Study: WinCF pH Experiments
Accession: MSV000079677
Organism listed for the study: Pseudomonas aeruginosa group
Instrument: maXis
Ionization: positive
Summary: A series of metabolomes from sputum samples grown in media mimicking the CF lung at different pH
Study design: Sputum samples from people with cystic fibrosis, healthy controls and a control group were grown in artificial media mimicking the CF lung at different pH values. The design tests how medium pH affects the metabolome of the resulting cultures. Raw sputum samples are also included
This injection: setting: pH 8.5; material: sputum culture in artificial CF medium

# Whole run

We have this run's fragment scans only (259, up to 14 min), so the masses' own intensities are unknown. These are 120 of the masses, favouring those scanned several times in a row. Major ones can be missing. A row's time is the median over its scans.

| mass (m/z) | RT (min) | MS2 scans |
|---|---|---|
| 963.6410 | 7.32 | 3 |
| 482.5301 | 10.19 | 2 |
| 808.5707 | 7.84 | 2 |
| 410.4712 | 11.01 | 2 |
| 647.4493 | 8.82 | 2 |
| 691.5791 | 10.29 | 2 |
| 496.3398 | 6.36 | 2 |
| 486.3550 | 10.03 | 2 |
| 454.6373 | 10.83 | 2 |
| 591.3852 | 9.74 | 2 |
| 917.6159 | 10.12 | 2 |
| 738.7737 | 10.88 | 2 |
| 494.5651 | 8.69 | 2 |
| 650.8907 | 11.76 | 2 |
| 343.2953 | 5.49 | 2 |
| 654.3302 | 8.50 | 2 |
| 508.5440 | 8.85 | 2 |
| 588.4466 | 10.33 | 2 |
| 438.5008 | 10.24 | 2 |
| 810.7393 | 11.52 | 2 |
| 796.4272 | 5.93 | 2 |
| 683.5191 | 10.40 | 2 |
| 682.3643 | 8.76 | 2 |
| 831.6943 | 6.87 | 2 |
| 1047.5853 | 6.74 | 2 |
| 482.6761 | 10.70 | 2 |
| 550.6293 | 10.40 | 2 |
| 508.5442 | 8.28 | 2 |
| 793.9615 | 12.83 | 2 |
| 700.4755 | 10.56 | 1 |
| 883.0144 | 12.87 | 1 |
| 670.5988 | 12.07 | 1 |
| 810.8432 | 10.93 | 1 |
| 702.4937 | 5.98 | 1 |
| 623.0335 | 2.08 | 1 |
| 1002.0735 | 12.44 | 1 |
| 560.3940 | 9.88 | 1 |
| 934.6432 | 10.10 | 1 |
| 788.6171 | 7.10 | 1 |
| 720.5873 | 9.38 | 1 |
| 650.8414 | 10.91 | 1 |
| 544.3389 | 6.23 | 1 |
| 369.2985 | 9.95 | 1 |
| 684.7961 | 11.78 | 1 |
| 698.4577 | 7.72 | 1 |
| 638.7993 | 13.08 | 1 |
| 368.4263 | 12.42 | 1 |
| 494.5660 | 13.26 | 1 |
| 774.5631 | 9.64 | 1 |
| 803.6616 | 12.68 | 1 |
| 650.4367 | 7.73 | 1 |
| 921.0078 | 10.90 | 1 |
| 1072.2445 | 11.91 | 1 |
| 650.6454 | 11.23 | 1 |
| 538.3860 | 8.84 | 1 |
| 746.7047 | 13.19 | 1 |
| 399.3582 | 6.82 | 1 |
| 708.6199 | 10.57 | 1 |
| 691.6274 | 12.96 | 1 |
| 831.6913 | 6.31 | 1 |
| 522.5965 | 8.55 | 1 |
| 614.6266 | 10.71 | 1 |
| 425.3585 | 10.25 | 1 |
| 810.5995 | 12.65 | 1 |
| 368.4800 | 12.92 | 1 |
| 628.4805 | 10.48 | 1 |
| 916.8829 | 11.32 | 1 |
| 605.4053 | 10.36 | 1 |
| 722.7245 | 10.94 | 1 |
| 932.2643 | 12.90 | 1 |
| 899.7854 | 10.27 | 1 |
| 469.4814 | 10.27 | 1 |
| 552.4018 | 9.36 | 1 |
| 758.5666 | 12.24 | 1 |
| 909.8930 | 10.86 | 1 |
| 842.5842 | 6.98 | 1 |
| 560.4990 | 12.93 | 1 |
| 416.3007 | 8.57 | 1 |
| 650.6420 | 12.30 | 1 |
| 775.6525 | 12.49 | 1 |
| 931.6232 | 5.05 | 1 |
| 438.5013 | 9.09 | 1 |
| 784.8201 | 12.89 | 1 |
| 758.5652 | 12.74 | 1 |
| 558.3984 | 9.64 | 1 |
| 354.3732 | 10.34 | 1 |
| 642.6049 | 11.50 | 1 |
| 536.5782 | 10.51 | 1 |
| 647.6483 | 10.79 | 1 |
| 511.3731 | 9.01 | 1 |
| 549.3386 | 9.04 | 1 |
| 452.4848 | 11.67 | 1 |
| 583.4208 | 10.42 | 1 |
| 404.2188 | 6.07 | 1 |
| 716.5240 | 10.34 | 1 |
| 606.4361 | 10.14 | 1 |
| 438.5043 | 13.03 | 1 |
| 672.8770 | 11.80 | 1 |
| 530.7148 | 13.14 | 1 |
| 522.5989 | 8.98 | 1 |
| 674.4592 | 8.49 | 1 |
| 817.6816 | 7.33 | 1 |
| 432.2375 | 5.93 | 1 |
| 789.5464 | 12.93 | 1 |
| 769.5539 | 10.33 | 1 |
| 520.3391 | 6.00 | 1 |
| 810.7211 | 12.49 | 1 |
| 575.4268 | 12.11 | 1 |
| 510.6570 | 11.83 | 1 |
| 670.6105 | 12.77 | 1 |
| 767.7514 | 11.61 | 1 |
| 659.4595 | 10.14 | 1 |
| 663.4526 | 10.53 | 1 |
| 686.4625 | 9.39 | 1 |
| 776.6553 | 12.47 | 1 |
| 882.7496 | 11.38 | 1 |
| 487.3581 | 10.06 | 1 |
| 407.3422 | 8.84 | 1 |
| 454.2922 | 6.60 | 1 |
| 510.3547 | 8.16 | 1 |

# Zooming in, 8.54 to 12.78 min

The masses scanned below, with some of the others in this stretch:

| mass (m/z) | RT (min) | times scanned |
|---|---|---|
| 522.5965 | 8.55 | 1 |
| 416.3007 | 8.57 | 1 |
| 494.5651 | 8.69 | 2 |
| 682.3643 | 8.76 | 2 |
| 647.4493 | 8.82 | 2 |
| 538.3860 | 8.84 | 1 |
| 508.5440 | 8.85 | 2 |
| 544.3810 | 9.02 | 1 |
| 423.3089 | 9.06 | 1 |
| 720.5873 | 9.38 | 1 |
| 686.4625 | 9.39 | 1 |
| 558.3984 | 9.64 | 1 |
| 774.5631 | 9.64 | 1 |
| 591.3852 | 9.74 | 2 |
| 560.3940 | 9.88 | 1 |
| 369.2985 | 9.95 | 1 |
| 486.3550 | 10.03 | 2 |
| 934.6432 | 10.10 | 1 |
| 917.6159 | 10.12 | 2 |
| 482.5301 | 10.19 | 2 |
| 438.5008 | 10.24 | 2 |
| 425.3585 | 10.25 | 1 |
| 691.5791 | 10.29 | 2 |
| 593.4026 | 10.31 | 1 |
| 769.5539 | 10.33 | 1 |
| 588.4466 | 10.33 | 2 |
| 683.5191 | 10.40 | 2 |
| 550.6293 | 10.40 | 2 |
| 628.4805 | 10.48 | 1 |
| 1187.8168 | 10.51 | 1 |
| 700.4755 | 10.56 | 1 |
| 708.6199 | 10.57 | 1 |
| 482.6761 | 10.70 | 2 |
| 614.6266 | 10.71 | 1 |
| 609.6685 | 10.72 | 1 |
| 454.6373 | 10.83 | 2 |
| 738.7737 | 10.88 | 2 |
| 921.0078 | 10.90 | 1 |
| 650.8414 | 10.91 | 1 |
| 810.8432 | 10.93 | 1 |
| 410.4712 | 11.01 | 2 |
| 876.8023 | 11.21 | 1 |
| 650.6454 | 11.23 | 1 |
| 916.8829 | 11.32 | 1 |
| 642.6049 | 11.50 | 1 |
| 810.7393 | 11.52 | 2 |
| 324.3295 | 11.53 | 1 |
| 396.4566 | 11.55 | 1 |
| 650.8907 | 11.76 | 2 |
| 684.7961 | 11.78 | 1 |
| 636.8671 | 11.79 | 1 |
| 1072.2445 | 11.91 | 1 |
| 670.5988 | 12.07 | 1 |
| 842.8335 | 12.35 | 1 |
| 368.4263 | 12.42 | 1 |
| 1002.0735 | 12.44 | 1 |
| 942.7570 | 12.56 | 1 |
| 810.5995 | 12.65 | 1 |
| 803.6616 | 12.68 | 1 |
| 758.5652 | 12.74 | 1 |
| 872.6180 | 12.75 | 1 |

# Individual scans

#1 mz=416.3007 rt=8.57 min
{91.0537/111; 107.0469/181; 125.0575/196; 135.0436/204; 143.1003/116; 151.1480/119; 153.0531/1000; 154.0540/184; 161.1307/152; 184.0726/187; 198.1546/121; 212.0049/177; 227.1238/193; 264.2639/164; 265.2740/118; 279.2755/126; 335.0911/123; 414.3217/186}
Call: Tentative composition C22H42NO6+. Some main peaks are unassigned, so the spectrum may be mixed.

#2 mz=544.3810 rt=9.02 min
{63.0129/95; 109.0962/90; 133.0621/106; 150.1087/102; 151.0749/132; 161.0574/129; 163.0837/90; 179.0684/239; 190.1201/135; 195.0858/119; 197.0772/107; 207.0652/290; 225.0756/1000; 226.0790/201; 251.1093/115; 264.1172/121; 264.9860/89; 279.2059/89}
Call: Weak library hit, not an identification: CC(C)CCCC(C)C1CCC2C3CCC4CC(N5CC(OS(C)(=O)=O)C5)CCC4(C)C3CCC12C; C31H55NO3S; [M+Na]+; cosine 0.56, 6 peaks.

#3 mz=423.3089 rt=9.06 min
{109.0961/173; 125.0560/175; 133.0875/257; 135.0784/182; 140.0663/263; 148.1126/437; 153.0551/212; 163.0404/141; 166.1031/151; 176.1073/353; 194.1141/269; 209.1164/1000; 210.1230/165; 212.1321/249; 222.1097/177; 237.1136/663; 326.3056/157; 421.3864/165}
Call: By mass alone: 153.0551 C8H9O3+, 148.1126 C10H14N+.

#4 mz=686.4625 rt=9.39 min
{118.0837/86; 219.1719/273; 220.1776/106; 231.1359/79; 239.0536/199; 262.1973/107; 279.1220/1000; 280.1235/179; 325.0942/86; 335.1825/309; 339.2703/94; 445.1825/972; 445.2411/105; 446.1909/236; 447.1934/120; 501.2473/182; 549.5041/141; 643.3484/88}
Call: Tentative composition C40H64NO8+.
Peaks: 501.2473: C28H37O8+; 446.1909: C24H30O8+•; 445.1825: C24H29O8+; 279.1220: C15H19O5+; 239.0536: C11H11O6+

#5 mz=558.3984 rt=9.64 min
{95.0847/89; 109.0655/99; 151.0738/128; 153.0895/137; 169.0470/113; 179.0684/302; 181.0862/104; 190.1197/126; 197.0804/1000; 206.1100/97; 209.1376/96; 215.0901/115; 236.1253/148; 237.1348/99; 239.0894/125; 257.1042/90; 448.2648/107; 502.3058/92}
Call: By mass alone: 109.0655 C7H9O+, 95.0847 C7H11+. Candidate ion formulas, none certain: C28H57NNaO8+, score 0.12.

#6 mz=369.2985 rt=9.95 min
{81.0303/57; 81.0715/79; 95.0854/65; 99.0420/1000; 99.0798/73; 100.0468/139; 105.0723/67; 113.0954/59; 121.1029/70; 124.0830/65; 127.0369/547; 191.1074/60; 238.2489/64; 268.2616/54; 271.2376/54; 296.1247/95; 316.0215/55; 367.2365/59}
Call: Tentative composition C22H41O4+. This scan alone may not settle the call. Some main peaks are unassigned, so the spectrum may be mixed.

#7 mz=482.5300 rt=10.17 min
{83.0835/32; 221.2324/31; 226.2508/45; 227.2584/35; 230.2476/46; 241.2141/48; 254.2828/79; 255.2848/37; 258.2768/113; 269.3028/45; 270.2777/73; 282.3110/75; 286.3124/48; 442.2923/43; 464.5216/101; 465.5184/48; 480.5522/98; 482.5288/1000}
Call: The ion is C32H68NO+. This scan alone may not settle the call.

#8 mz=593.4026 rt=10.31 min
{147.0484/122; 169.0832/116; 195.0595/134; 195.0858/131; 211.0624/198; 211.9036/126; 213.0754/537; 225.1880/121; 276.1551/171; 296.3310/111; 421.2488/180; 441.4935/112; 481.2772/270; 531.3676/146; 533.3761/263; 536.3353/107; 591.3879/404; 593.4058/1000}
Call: Tentative composition C32H58NaO8+. This ion alone may not settle the call.

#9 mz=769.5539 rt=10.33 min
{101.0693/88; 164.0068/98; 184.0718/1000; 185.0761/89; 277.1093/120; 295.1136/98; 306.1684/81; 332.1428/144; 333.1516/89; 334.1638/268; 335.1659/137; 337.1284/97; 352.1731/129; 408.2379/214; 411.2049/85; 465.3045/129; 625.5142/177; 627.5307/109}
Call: Tentatively the lipid PC 34:5 (C42H74NO8P, [M+NH4]+). This scan alone may not settle the call.
Peaks: 306.1684: C17H24NO4+

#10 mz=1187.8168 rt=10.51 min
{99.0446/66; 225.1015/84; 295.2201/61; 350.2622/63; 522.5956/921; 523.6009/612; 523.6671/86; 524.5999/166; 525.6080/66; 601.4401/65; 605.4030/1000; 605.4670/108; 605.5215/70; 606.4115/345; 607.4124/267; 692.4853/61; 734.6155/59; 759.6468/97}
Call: Tentative composition C66H116NaO16+. This ion alone may not settle the call. Some main peaks are unassigned, so the spectrum may be mixed.

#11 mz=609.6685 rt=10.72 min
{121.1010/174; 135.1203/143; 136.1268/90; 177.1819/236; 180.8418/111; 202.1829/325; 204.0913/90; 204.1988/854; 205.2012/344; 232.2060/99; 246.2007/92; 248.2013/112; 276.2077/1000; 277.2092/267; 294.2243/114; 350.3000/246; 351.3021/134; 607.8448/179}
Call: By mass alone: 121.1010 C9H13+.

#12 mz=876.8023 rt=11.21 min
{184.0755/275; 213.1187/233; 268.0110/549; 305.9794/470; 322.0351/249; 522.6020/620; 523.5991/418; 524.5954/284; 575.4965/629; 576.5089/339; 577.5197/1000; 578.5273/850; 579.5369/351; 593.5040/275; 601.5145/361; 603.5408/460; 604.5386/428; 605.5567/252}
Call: The ion is C55H106NO6+.

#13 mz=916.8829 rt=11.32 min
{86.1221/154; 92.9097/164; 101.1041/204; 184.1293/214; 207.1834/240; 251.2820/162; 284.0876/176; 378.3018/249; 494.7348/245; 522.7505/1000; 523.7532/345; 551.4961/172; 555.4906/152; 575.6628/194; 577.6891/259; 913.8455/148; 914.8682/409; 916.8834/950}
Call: No annotation.

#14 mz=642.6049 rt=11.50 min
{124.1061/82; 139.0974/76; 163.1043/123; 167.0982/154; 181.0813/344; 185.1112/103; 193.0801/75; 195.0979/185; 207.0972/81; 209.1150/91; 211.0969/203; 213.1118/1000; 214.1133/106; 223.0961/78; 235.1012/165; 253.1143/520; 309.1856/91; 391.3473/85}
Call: No confident match or formula.

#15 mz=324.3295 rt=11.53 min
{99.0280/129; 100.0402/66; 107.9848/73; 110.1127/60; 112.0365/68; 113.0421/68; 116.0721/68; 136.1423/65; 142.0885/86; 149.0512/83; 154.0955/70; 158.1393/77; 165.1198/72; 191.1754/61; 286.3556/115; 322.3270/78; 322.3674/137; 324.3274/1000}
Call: By mass alone: 100.0402 C4H6NO2+.

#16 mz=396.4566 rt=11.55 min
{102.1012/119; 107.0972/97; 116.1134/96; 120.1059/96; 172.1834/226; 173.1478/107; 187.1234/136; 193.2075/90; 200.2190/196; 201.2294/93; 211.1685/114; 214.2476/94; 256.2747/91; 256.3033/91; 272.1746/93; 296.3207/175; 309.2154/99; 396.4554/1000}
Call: Tentative composition C27H58N+. Some main peaks are unassigned, so the spectrum may be mixed.

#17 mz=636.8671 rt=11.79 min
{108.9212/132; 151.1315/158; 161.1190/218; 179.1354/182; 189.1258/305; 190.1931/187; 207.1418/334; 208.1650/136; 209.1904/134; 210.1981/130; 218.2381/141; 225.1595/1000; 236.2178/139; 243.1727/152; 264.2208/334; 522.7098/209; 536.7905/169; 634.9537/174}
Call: Not annotated.

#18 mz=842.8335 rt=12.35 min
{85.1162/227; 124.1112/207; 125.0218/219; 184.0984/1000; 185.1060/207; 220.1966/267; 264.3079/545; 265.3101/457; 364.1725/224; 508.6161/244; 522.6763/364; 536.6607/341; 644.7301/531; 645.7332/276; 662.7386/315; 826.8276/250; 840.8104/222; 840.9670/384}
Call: By mass alone: 124.1112 C8H14N+.

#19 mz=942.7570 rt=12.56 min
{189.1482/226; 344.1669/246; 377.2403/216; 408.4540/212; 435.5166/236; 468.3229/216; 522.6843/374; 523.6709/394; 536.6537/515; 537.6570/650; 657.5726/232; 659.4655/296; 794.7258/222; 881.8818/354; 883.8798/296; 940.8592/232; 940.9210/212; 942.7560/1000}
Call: Tentative composition C61H100NO6+.

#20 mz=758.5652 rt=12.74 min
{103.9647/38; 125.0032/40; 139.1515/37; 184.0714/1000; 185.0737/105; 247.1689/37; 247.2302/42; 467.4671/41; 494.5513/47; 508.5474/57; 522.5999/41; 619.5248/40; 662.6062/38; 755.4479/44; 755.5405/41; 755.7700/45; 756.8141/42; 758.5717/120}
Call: The ion is C42H81NO8P+. This scan alone may not settle the call.

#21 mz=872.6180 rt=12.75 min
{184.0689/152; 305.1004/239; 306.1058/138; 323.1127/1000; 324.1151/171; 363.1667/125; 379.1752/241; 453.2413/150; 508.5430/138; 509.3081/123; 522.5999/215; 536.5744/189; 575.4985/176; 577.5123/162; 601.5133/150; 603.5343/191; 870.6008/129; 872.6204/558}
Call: Tentative composition C51H87NO8P+.

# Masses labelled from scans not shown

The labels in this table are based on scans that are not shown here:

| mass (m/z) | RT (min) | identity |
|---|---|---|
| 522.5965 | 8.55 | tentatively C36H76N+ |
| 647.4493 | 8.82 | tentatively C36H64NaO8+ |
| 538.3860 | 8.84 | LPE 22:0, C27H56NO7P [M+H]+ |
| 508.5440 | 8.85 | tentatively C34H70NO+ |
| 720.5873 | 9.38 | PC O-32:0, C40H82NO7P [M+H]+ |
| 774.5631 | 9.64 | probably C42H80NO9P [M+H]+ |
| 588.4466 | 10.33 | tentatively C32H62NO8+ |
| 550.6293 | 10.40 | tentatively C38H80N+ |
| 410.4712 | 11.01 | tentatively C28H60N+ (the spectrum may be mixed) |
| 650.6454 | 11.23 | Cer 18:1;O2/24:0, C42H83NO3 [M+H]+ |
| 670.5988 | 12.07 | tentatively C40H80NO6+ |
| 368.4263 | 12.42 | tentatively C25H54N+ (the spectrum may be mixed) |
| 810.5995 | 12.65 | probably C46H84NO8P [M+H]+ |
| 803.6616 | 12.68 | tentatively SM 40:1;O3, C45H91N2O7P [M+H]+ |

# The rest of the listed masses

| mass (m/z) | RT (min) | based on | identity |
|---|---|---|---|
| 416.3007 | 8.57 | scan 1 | tentatively C22H42NO6+ (the spectrum may be mixed) |
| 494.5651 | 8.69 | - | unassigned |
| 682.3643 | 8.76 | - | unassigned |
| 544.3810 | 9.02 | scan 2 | unassigned |
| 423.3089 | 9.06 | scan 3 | unassigned |
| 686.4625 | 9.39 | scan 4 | tentatively C40H64NO8+ |
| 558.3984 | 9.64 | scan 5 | unassigned |
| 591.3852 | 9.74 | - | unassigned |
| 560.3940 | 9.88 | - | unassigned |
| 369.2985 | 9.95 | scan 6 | tentatively C22H41O4+ (the spectrum may be mixed) |
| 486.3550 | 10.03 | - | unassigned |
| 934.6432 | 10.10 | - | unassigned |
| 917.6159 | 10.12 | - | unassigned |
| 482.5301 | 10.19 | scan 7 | probably C32H68NO+ |
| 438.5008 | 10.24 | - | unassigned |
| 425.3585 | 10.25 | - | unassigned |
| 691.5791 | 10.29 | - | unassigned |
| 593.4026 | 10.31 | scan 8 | tentatively C32H58NaO8+ |
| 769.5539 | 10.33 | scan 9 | tentatively PC 34:5, C42H74NO8P [M+NH4]+ |
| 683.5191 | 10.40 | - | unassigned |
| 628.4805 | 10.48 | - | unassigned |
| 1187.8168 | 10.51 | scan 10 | tentatively C66H116NaO16+ (the spectrum may be mixed) |
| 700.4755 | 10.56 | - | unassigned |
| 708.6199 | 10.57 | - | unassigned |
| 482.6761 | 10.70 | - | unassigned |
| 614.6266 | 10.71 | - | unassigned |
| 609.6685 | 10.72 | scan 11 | unassigned |
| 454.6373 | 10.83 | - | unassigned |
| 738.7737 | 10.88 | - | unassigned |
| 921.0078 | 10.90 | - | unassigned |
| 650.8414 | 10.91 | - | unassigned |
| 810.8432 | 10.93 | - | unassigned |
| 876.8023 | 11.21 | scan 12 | probably C55H106NO6+ |
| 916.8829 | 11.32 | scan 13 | unassigned |
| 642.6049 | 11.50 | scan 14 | unassigned |
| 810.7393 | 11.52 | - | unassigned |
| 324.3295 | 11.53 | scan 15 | unassigned |
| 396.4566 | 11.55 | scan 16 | tentatively C27H58N+ (the spectrum may be mixed) |
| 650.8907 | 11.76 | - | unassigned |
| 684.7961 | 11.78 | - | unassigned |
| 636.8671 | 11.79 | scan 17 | unassigned |
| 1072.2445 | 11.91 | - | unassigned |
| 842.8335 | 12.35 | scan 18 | unassigned |
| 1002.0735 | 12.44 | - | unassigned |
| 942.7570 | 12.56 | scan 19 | tentatively C61H100NO6+ |
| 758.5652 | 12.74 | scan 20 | probably C42H81NO8P+ |
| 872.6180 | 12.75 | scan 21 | tentatively C51H87NO8P+ |